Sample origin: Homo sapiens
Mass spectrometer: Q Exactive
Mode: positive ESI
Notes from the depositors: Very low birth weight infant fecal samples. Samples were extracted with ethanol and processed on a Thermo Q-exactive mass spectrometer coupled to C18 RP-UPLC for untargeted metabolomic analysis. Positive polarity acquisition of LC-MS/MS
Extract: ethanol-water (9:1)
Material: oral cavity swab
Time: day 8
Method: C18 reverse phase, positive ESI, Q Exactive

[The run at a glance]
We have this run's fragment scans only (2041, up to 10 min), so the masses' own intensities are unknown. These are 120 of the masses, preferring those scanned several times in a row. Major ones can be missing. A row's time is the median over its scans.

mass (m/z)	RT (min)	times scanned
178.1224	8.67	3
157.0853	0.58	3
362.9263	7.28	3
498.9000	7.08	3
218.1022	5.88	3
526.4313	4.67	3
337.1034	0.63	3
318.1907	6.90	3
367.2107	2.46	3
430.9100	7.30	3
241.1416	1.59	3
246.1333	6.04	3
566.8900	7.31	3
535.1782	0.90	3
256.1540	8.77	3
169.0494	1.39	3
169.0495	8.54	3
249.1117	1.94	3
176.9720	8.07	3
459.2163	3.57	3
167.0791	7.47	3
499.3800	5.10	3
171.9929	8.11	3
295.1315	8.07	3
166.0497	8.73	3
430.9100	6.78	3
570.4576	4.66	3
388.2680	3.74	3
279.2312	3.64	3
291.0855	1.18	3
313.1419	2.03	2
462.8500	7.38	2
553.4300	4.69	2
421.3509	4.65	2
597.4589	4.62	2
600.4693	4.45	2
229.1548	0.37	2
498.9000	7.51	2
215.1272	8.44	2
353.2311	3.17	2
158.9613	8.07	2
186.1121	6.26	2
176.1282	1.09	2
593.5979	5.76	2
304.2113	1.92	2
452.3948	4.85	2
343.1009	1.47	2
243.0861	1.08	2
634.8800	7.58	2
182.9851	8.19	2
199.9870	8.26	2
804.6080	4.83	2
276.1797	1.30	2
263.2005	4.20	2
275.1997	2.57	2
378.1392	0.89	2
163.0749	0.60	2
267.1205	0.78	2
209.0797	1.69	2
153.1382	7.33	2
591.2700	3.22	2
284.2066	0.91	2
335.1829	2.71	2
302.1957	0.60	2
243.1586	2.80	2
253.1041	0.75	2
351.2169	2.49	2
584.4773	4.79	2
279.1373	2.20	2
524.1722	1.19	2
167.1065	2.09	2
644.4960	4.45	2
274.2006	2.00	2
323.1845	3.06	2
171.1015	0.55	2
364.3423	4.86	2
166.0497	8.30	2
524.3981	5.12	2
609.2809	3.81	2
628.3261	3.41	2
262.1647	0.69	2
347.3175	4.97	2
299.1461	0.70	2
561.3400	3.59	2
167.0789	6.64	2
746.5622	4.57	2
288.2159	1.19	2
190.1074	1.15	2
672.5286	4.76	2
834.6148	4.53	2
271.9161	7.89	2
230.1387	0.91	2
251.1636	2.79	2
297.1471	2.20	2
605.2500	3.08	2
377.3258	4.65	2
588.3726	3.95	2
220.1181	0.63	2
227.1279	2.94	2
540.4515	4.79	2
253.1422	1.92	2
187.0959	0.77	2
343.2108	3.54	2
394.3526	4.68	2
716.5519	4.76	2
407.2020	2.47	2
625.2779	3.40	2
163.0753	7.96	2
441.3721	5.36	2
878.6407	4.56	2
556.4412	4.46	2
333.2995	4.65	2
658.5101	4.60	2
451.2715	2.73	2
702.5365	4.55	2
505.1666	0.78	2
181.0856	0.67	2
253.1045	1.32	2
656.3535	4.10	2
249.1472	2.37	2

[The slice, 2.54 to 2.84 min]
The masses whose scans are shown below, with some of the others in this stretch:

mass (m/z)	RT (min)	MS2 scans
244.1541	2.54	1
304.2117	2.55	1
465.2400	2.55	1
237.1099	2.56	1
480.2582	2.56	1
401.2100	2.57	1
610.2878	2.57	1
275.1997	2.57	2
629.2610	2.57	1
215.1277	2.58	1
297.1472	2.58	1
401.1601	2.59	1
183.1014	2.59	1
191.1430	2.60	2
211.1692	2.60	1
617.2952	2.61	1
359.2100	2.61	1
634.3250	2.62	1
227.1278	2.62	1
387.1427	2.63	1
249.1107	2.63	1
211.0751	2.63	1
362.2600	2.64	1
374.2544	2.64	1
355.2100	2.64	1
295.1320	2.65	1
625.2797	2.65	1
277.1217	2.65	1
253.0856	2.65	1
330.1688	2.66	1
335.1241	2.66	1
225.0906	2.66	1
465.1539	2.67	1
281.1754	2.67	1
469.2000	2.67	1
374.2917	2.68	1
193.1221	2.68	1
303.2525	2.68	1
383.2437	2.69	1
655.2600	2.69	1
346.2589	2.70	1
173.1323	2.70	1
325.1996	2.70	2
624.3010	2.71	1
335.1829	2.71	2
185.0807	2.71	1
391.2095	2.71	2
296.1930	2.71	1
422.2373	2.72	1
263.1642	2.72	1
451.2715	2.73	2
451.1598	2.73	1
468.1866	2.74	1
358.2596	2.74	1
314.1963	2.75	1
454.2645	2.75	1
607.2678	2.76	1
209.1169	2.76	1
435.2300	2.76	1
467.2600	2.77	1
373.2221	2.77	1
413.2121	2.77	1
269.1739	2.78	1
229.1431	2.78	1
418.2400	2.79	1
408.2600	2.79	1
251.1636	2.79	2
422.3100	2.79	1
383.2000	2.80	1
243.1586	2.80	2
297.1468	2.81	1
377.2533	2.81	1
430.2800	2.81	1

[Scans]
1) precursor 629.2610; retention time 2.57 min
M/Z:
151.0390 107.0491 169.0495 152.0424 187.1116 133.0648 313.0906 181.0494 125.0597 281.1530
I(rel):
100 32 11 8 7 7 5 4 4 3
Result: Ion formula C33H41O12+; adduct and structure open.
Peak assignments: 107.0491 = C7H7O+ | 133.0648 = C9H9O+ | 151.0390 = C8H7O3+ | 169.0495 = C8H9O4+ | 187.1116 = C13H15O+ | 313.0906 = C14H17O8+

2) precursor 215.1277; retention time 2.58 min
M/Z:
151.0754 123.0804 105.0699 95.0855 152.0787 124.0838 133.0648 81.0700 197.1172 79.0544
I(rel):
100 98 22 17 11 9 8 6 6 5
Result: C11H19O4+; most likely C11H18O4 as [M+H]+. No structure assigned. Likely class: Fatty Acyls.
Possible structures for C11H18O4 [M+H]+ (probability): 0.11 COC(=O)CCC=CCCCC(=O)OC (in silico) | 0.09 dimethyl 2-(4-methylpent-4-enyl)propanedioate, C=C(C)CCCC(C(=O)OC)C(=O)OC | 0.04 dimethyl (Z)-3-methyloct-2-enedioate, COC(=O)C=C(C)CCCCC(=O)OC | 0.76 other
Peak assignments: 79.0544 = C6H7+ | 81.0700 = C6H9+ | 95.0855 = C7H11+ | 105.0699 = C8H9+ | 133.0648 = C9H9O+ | 151.0754 = C9H11O2+ | 197.1172 = C11H17O3+ loss of H2O

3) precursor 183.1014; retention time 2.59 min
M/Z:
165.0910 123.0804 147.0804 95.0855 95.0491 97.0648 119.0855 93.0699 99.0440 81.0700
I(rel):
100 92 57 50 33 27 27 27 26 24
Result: Ion formula C10H15O3+; adduct and structure open.
Peak assignments: 81.0700 = C6H9+ | 93.0699 = C7H9+ loss of C3H6O3 | 95.0491 = C6H7O+ loss of C4H8O2 | 95.0855 = C7H11+ loss of C3H4O3 | 97.0648 = C6H9O+ loss of C4H6O2 | 99.0440 = C5H7O2+ loss of C5H8O | 119.0855 = C9H11+ loss of CH2O2 + H2O | 147.0804 = C10H11O+ loss of 2 H2O | 165.0910 = C10H13O2+ loss of H2O

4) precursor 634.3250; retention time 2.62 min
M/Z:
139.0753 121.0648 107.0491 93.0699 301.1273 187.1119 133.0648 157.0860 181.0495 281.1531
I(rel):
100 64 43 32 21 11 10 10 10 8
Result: C33H48NO11+; most likely C33H44O11 as [M+NH4]+. No structure assigned.
Peak assignments: 93.0699 = C7H9+ | 107.0491 = C7H7O+ | 121.0648 = C8H9O+ | 133.0648 = C9H9O+ | 139.0753 = C8H11O2+ | 157.0860 = C8H13O3+ | 181.0495 = C9H9O4+ | 187.1119 = C13H15O+ | 281.1531 = C19H21O2+ | 301.1273 = C14H21O7+

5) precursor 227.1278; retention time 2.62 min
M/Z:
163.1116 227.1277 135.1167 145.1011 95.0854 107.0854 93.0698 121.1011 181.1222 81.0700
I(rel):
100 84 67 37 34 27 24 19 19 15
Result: Level 3: related to the [M+H]+ ion of Dodecanedioic acid, O=C(O)CCCCCCCCCCC(=O)O, with -H4 (-4.0313 Da). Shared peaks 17, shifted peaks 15. Formula C12H18O4, [M+H]+. The scaffold is a hypothesis.
Peak assignments: 81.0700 = C6H9+ | 93.0698 = C7H9+ | 95.0854 = C7H11+ | 107.0854 = C8H11+ | 135.1167 = C10H15+ loss of C2H4O4 | 145.1011 = C11H13+ | 163.1116 = C11H15O+ loss of CH2O2 + H2O | 181.1222 = C11H17O2+ loss of CH2O2 | 227.1277 = C12H19O4+ precursor

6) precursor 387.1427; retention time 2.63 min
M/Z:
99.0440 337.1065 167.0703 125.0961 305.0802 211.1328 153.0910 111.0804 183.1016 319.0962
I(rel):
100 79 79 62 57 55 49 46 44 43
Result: Tentative composition C21H23O7+.
Peak assignments: 99.0440 = C5H7O2+ | 111.0804 = C7H11O+ | 153.0910 = C9H13O2+ | 167.0703 = C9H11O3+ | 183.1016 = C10H15O3+ | 305.0802 = C19H13O4+ | 319.0962 = C20H15O4+ | 337.1065 = C20H17O5+

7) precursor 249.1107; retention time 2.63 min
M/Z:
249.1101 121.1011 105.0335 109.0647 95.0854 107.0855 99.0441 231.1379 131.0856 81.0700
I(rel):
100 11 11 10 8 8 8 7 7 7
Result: Comes out with scan 5, and together they fit one molecule, C12H18O4, as [M+H]+ there and [M+Na]+ here. That would make the ion C12H18NaO4+.
Peak assignments: 81.0700 = C6H9+ | 95.0854 = C7H11+ | 99.0441 = C5H7O2+ | 105.0335 = C7H5O+ | 107.0855 = C8H11+ | 109.0647 = C7H9O+ | 131.0856 = C10H11+ | 249.1101 = C12H18NaO4+ precursor

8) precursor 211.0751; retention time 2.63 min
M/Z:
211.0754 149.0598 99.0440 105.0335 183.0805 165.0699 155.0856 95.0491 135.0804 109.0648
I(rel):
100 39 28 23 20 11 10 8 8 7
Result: Ion formula C14H11O2+; adduct and structure open. May be an in-source fragment.

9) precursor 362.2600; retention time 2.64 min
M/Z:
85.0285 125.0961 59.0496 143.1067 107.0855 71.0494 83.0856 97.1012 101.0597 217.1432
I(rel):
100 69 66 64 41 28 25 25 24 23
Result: Low-mass fragments fit 107.0855 C8H11+, 97.1012 C7H13+, 85.0285 C4H5O2+, 83.0856 C6H11+, 59.0496 C3H7O+.

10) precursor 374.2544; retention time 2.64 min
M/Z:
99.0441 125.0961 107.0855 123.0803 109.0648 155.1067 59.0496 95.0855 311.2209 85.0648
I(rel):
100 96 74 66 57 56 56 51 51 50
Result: C19H36NO6+; most likely C19H32O6 as [M+NH4]+. No structure assigned.
Peak assignments: 59.0496 = C3H7O+ | 85.0648 = C5H9O+ | 95.0855 = C7H11+ | 99.0441 = C5H7O2+ | 107.0855 = C8H11+ | 109.0648 = C7H9O+ | 155.1067 = C9H15O2+ | 311.2209 = C18H31O4+ loss of CH5NO2

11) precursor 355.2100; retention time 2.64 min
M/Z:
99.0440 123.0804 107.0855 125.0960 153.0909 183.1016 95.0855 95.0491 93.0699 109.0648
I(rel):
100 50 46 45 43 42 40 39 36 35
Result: Tentative composition C19H31O6+. This scan alone may not settle the call.
Peak assignments: 93.0699 = C7H9+ | 95.0491 = C6H7O+ | 95.0855 = C7H11+ | 99.0440 = C5H7O2+ | 107.0855 = C8H11+ | 109.0648 = C7H9O+ | 153.0909 = C9H13O2+ | 183.1016 = C10H15O3+

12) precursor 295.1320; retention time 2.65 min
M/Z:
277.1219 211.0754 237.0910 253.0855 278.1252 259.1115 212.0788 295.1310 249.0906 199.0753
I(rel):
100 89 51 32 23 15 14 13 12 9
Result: C19H19O3+; most likely C19H18O3 as [M+H]+. No structure assigned.
Possible structures for C19H18O3 [M+H]+ (probability): 0.08 O=C1C=CCCc2ccc(O)c(c2)-c2cc(ccc2O)CC1 | 0.07 O=C1C=CCCCc2ccc(O)c(c2)-c2cc(ccc2O)C1 | 0.04 O=C1C=CCc2ccc(O)c(c2)-c2cc(ccc2O)CCC1 | 0.81 other
Peak assignments: 199.0753 = C13H11O2+ loss of C6H8O | 211.0754 = C14H11O2+ loss of C5H8O | 237.0910 = C16H13O2+ loss of C3H6O | 249.0906 = C17H13O2+ loss of C2H6O | 253.0855 = C16H13O3+ loss of C3H6 | 259.1115 = C19H15O+ loss of 2 H2O | 277.1219 = C19H17O2+ loss of H2O | 295.1310 = C19H19O3+ precursor

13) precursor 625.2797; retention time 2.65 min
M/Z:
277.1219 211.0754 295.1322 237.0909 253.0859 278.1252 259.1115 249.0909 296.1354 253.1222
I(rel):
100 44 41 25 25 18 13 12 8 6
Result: Ion formula C38H41O8+; adduct and structure open.
Peak assignments: 211.0754 = C14H11O2+ | 237.0909 = C16H13O2+ | 249.0909 = C17H13O2+ | 253.0859 = C16H13O3+ | 253.1222 = C17H17O2+ | 259.1115 = C19H15O+ | 277.1219 = C19H17O2+ | 295.1322 = C19H19O3+

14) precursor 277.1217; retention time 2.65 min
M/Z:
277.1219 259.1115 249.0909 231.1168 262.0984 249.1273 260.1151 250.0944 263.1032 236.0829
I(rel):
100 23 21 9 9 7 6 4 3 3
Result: Appears at about the same time as scan 12, and together they fit one molecule, C19H18O3, as [M+H]+ there and [M+H-H2O]+ here. The ion is then C19H17O2+.
Possible structures for C19H18O3 [M+H-H2O]+ (probability): 0.06 CC12c3ccc4c(c3C(=O)c3occ(c31)CCC2O)CCC4 | 0.04 O=C1C=CCCc2ccc(O)c(c2)-c2cc(ccc2O)CC1 | 0.90 other
Peak assignments: 231.1168 = C18H15+ loss of CH2O2 | 249.0909 = C17H13O2+ loss of C2H4 | 249.1273 = C18H17O+ loss of CO | 259.1115 = C19H15O+ loss of H2O | 277.1219 = C19H17O2+ precursor

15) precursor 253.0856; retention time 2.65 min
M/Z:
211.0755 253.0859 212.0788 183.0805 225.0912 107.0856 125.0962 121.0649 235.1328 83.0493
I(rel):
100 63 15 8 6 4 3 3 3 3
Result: Elutes with scan 2, and together they fit one molecule, C11H18O4, as [M+H]+ there and [M+K]+ here. Without that clue: C16H13O3+; most likely C16H12O3 as [M+H]+. No structure assigned.
Peak assignments: 183.0805 = C13H11O+ loss of C3H2O2 | 211.0755 = C14H11O2+ loss of C2H2O | 225.0912 = C15H13O2+ loss of CO | 253.0859 = C16H13O3+ precursor

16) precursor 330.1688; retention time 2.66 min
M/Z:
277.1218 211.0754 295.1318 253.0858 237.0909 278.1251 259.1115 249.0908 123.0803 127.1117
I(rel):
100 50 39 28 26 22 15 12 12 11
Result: C19H24NO4+; most likely C19H20O4 as [M+NH4]+. No structure assigned.
Peak assignments: 127.1117 = C8H15O+ | 211.0754 = C14H11O2+ | 237.0909 = C16H13O2+ | 249.0908 = C17H13O2+ | 253.0858 = C16H13O3+ | 259.1115 = C19H15O+ | 277.1218 = C19H17O2+ loss of 2 H2O + NH3 | 295.1318 = C19H19O3+ loss of H2O + NH3

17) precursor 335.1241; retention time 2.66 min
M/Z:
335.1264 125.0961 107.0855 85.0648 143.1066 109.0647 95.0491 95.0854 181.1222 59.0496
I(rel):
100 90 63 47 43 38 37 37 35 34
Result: Elutes with scan 16, and the two masses fit one molecule, C19H20O4, as [M+NH4]+ there and [M+Na]+ here. From this scan alone: Low-mass fragments fit 107.0855 C8H11+, 95.0854 C7H11+, 59.0496 C3H7O+. Formula candidates: C14H24O7P+, score 0.32; C16H19N2O6+, score 0.18.

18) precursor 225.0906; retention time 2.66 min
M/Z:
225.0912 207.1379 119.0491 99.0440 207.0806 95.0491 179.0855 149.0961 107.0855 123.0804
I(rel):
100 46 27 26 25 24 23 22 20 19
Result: Tentative composition C15H13O2+.

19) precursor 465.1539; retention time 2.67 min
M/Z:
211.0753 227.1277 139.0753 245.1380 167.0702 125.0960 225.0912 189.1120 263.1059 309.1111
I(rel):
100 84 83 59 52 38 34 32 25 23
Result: Formula candidates: C26H25O8+, score 0.39.

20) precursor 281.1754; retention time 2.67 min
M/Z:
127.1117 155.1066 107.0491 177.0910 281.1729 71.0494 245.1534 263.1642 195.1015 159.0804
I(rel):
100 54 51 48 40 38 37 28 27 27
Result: C16H25O4+; most likely C16H24O4 as [M+H]+. No structure assigned.
Peak assignments: 71.0494 = C4H7O+ | 107.0491 = C7H7O+ | 127.1117 = C8H15O+ | 155.1066 = C9H15O2+ | 177.0910 = C11H13O2+ | 195.1015 = C11H15O3+ loss of C5H10O | 245.1534 = C16H21O2+ loss of 2 H2O | 263.1642 = C16H23O3+ loss of H2O | 281.1729 = C16H25O4+ precursor

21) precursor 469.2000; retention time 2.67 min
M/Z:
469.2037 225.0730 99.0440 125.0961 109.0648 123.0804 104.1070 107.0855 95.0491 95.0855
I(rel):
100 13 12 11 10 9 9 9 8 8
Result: Tentative composition C21H34NaO10+. This scan alone may not settle the call.
Peak assignments: 95.0491 = C6H7O+ | 95.0855 = C7H11+ | 99.0440 = C5H7O2+ | 107.0855 = C8H11+ | 109.0648 = C7H9O+ | 225.0730 = C9H14NaO5+ | 469.2037 = C21H34NaO10+ precursor

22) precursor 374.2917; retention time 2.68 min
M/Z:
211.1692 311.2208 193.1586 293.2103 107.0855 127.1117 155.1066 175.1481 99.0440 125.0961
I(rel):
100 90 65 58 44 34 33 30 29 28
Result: Tentative composition C20H40NO5+. This scan alone may not settle the call.
Peak assignments: 99.0440 = C5H7O2+ | 107.0855 = C8H11+ | 127.1117 = C8H15O+ | 155.1066 = C9H15O2+ | 175.1481 = C13H19+ | 193.1586 = C13H21O+ | 211.1692 = C13H23O2+ | 293.2103 = C18H29O3+ | 311.2208 = C18H31O4+

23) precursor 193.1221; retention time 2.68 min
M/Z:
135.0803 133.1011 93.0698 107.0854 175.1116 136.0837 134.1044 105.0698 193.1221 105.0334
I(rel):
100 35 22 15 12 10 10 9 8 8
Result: Ion formula C12H17O2+; adduct and structure open.
Peak assignments: 93.0698 = C7H9+ | 105.0334 = C7H5O+ loss of C5H12O | 105.0698 = C8H9+ loss of C4H8O2 | 107.0854 = C8H11+ loss of C4H6O2 | 133.1011 = C10H13+ loss of C2H4O2 | 135.0803 = C9H11O+ loss of C3H6O | 175.1116 = C12H15O+ loss of H2O | 193.1221 = C12H17O2+ precursor

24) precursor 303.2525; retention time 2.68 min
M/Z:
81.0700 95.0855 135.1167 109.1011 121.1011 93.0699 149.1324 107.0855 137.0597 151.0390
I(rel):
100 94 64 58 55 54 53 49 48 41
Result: C17H35O4+; most likely C17H34O4 as [M+H]+. No structure assigned.
Peak assignments: 81.0700 = C6H9+ | 93.0699 = C7H9+ | 95.0855 = C7H11+ | 107.0855 = C8H11+ | 109.1011 = C8H13+ | 135.1167 = C10H15+ | 149.1324 = C11H17+

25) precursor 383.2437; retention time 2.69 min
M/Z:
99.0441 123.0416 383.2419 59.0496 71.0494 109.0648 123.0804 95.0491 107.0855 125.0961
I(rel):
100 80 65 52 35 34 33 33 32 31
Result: Ion formula C21H35O6+; adduct and structure open. This ion alone may not settle the call.
Peak assignments: 59.0496 = C3H7O+ | 71.0494 = C4H7O+ | 95.0491 = C6H7O+ | 99.0441 = C5H7O2+ | 107.0855 = C8H11+ | 109.0648 = C7H9O+ | 383.2419 = C21H35O6+ precursor

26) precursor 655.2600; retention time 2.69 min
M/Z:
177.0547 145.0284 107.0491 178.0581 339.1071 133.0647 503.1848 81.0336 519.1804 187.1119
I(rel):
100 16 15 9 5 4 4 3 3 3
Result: Tentative composition C31H43O15+.
Peak assignments: 107.0491 = C7H7O+ | 145.0284 = C9H5O2+ | 177.0547 = C10H9O3+ | 339.1071 = C16H19O8+

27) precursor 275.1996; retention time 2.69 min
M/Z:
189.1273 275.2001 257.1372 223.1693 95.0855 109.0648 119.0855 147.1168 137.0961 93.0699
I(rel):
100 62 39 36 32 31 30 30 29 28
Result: Ion formula C18H27O2+; adduct and structure open.
Peak assignments: 93.0699 = C7H9+ | 95.0855 = C7H11+ | 109.0648 = C7H9O+ | 119.0855 = C9H11+ | 137.0961 = C9H13O+ | 147.1168 = C11H15+ | 189.1273 = C13H17O+ loss of C5H10O | 223.1693 = C14H23O2+ loss of C4H4 | 275.2001 = C18H27O2+ precursor

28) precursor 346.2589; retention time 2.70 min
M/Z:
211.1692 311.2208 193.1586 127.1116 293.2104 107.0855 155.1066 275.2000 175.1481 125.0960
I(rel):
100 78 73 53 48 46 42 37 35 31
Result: C18H36NO5+; most likely C18H32O5 as [M+NH4]+. No structure assigned.
Peak assignments: 107.0855 = C8H11+ | 127.1116 = C8H15O+ | 155.1066 = C9H15O2+ | 175.1481 = C13H19+ | 211.1692 = C13H23O2+ | 275.2000 = C18H27O2+ | 293.2104 = C18H29O3+ loss of 2 H2O + NH3 | 311.2208 = C18H31O4+ loss of H2O + NH3

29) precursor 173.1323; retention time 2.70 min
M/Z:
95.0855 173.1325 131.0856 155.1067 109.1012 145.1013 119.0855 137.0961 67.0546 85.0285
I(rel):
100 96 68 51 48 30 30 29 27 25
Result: Ion formula C13H17+; adduct and structure open.
Peak assignments: 67.0546 = C5H7+ | 95.0855 = C7H11+ loss of C6H6 | 109.1012 = C8H13+ loss of C5H4 | 119.0855 = C9H11+ loss of C4H6 | 131.0856 = C10H11+ loss of C3H6 | 145.1013 = C11H13+ loss of C2H4 | 173.1325 = C13H17+ precursor

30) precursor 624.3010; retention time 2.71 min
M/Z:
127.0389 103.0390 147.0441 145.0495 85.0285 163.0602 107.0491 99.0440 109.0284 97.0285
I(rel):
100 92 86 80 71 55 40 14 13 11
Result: C31H46NO12+; most likely C31H42O12 as [M+NH4]+. No structure assigned. Likely class: Saccharolipids.
Possible structures for C31H42O12 [M+NH4]+ (probability): 0.15 CC(O)(CC(=O)O)CC(=O)OCC1OC(OC(CCCCc2ccc(O)cc2)CCc2ccc(O)cc2)C(O)C(O)C1O (in silico) | 0.85 other
Peak assignments: 85.0285 = C4H5O2+ | 97.0285 = C5H5O2+ | 99.0440 = C5H7O2+ | 103.0390 = C4H7O3+ | 107.0491 = C7H7O+ | 109.0284 = C6H5O2+ | 127.0389 = C6H7O3+ | 145.0495 = C6H9O4+ | 147.0441 = C9H7O2+ | 163.0602 = C6H11O5+

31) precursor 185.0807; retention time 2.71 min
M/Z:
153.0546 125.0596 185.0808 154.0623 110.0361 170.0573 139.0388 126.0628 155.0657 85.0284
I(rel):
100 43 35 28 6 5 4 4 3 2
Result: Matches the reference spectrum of 3,4,5-Trimethoxyphenol. Formula C9H12O4, ion [M+H]+, structure COc1cc(O)cc(OC)c1OC.
Peak assignments: 125.0596 = C7H9O2+ loss of C2H4O2 | 139.0388 = C7H7O3+ loss of C2H6O | 153.0546 = C8H9O3+ loss of CH4O | 185.0808 = C9H13O4+ precursor

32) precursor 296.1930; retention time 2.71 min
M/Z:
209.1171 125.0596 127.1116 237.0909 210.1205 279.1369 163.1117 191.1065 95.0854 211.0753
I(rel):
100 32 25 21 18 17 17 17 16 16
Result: Low-mass fragments fit 95.0854 C7H11+.

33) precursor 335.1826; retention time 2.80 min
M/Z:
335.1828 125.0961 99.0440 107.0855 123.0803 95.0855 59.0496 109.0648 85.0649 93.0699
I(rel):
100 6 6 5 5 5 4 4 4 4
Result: Tentative composition C17H28NaO5+. This scan alone may not settle the call.
Possible structures for C17H28O5 [M+Na]+ (probability): 0.06 Arteether, CCOC1OC2OC3(C)CCC4C(C)CCC(C1C)C24OO3 | 0.04 C=CCC1(C)C2OC(C)(C)OC2OC1(C)C1COC(C)(C)O1 | 0.90 other
Peak assignments: 59.0496 = C3H7O+ | 85.0649 = C5H9O+ | 93.0699 = C7H9+ | 95.0855 = C7H11+ | 99.0440 = C5H7O2+ | 107.0855 = C8H11+ | 109.0648 = C7H9O+ | 335.1828 = C17H28NaO5+ precursor

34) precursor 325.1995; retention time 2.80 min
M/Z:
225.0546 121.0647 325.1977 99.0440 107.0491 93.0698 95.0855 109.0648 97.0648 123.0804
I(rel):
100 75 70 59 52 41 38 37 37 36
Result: Low-mass fragments fit 95.0855 C7H11+, 93.0698 C7H9+.

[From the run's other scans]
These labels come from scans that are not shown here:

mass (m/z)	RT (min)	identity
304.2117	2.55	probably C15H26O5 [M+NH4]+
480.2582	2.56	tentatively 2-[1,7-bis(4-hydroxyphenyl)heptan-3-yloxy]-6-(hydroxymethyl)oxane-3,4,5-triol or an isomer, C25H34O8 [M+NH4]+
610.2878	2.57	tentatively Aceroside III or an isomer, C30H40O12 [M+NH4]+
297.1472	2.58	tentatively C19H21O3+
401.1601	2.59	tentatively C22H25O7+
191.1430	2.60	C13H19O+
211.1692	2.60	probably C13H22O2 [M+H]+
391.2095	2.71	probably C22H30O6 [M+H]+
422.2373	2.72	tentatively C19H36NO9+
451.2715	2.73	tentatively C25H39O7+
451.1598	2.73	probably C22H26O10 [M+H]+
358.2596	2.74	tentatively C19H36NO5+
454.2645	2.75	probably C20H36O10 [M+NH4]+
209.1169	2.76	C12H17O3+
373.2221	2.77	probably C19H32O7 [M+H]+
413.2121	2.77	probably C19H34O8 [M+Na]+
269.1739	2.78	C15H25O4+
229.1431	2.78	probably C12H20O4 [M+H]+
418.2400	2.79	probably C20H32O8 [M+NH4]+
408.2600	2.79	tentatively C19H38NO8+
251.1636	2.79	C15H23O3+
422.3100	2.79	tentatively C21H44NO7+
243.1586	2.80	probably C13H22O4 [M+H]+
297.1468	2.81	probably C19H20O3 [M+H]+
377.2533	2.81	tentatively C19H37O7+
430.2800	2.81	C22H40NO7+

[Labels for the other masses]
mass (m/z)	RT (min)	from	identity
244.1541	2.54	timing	probably [M+NH4]+ of the molecule that gives 227.1278 (C12H18O4)
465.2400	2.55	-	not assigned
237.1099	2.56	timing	probably [M+Na]+ of the molecule that gives 215.1277 (C11H18O4)
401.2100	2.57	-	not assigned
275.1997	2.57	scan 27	C18H27O2+
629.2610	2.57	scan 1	C33H41O12+
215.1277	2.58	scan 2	probably C11H18O4 [M+H]+
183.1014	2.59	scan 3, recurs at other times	C10H15O3+ (perhaps background, or a peak's tail)
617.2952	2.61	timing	probably [M+H]+ of the molecule that gives 634.3250 (C33H44O11)
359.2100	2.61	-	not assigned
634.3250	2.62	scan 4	probably C33H44O11 [M+NH4]+
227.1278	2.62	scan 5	probably C12H18O4 [M+H]+
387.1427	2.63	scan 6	tentatively C21H23O7+
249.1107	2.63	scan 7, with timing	probably [M+Na]+ of the molecule that gives 227.1278 (C12H18O4)
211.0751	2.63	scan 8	probably C14H11O2+
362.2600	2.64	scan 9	not assigned
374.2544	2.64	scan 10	probably C19H32O6 [M+NH4]+
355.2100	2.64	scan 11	tentatively C19H31O6+
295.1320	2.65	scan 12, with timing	probably [M+H-H2O]+ of the molecule that gives 330.1688 (C19H20O4)
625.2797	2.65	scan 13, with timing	probably [2M+H]+ of the molecule that gives 330.1688 (C19H20O4)
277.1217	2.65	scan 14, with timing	probably [M+H-2H2O]+ of the molecule that gives 330.1688 (C19H20O4)
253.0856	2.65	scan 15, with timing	probably C16H12O3 [M+H]+, though it may just be [M+K]+ of the molecule that gives 215.1277 (C11H18O4)
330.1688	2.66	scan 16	probably C19H20O4 [M+NH4]+
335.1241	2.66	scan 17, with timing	probably [M+Na]+ of the molecule that gives 330.1688 (C19H20O4)
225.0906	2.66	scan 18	tentatively C15H13O2+
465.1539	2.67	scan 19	not assigned
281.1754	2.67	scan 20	probably C16H24O4 [M+H]+, in a PEG-type series, so probably a contaminant
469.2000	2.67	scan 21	tentatively C21H34NaO10+
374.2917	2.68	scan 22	tentatively C20H40NO5+
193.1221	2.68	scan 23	C12H17O2+, in a PEG-type series, so probably a contaminant
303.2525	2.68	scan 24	probably C17H34O4 [M+H]+
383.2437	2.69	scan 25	probably C21H35O6+
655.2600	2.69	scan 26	tentatively C31H43O15+
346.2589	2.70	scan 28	probably C18H32O5 [M+NH4]+
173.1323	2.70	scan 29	C13H17+
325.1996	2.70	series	likely a PEG-type polymer or detergent, in a series 44.026 Da apart in neutral mass
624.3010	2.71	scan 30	probably C31H42O12 [M+NH4]+
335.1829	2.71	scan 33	tentatively C17H28NaO5+
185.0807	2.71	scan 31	putatively 3,4,5-Trimethoxyphenol, C9H12O4 [M+H]+
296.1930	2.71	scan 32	not assigned
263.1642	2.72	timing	probably [M+H-H2O]+ of the molecule that gives 281.1754 (C16H24O4), in a PEG-type series, so probably a contaminant
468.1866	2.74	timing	probably [M+NH4]+ of the molecule that gives 451.1598 (C22H26O10)
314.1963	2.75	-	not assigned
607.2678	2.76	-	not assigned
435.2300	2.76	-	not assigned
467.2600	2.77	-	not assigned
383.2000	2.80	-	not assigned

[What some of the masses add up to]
- At 2.58 min, 2 masses probably come from one molecule, C11H18O4: 215.1277 [M+H]+ and 237.1099 [M+Na]+.
- At 2.62 min, 2 masses probably come from one molecule, C33H44O11: 634.3250 [M+NH4]+ and 617.2952 [M+H]+.
- At 2.62 min, 3 masses probably come from one molecule, C12H18O4: 227.1278 [M+H]+, 249.1107 [M+Na]+ and 244.1541 [M+NH4]+.
- At 2.66 min, 5 masses probably come from one molecule, C19H20O4: 330.1688 [M+NH4]+, 335.1241 [M+Na]+, 295.1320 [M+H-H2O]+, 277.1217 [M+H-2H2O]+ and 625.2797 [2M+H]+.
- At 2.67 min, 2 masses probably come from one molecule, C16H24O4, in a PEG-type series, so probably a contaminant: 281.1754 [M+H]+ and 263.1642 [M+H-H2O]+.
- At 2.73 min, 2 masses probably come from one molecule, C22H26O10: 451.1598 [M+H]+ and 468.1866 [M+NH4]+.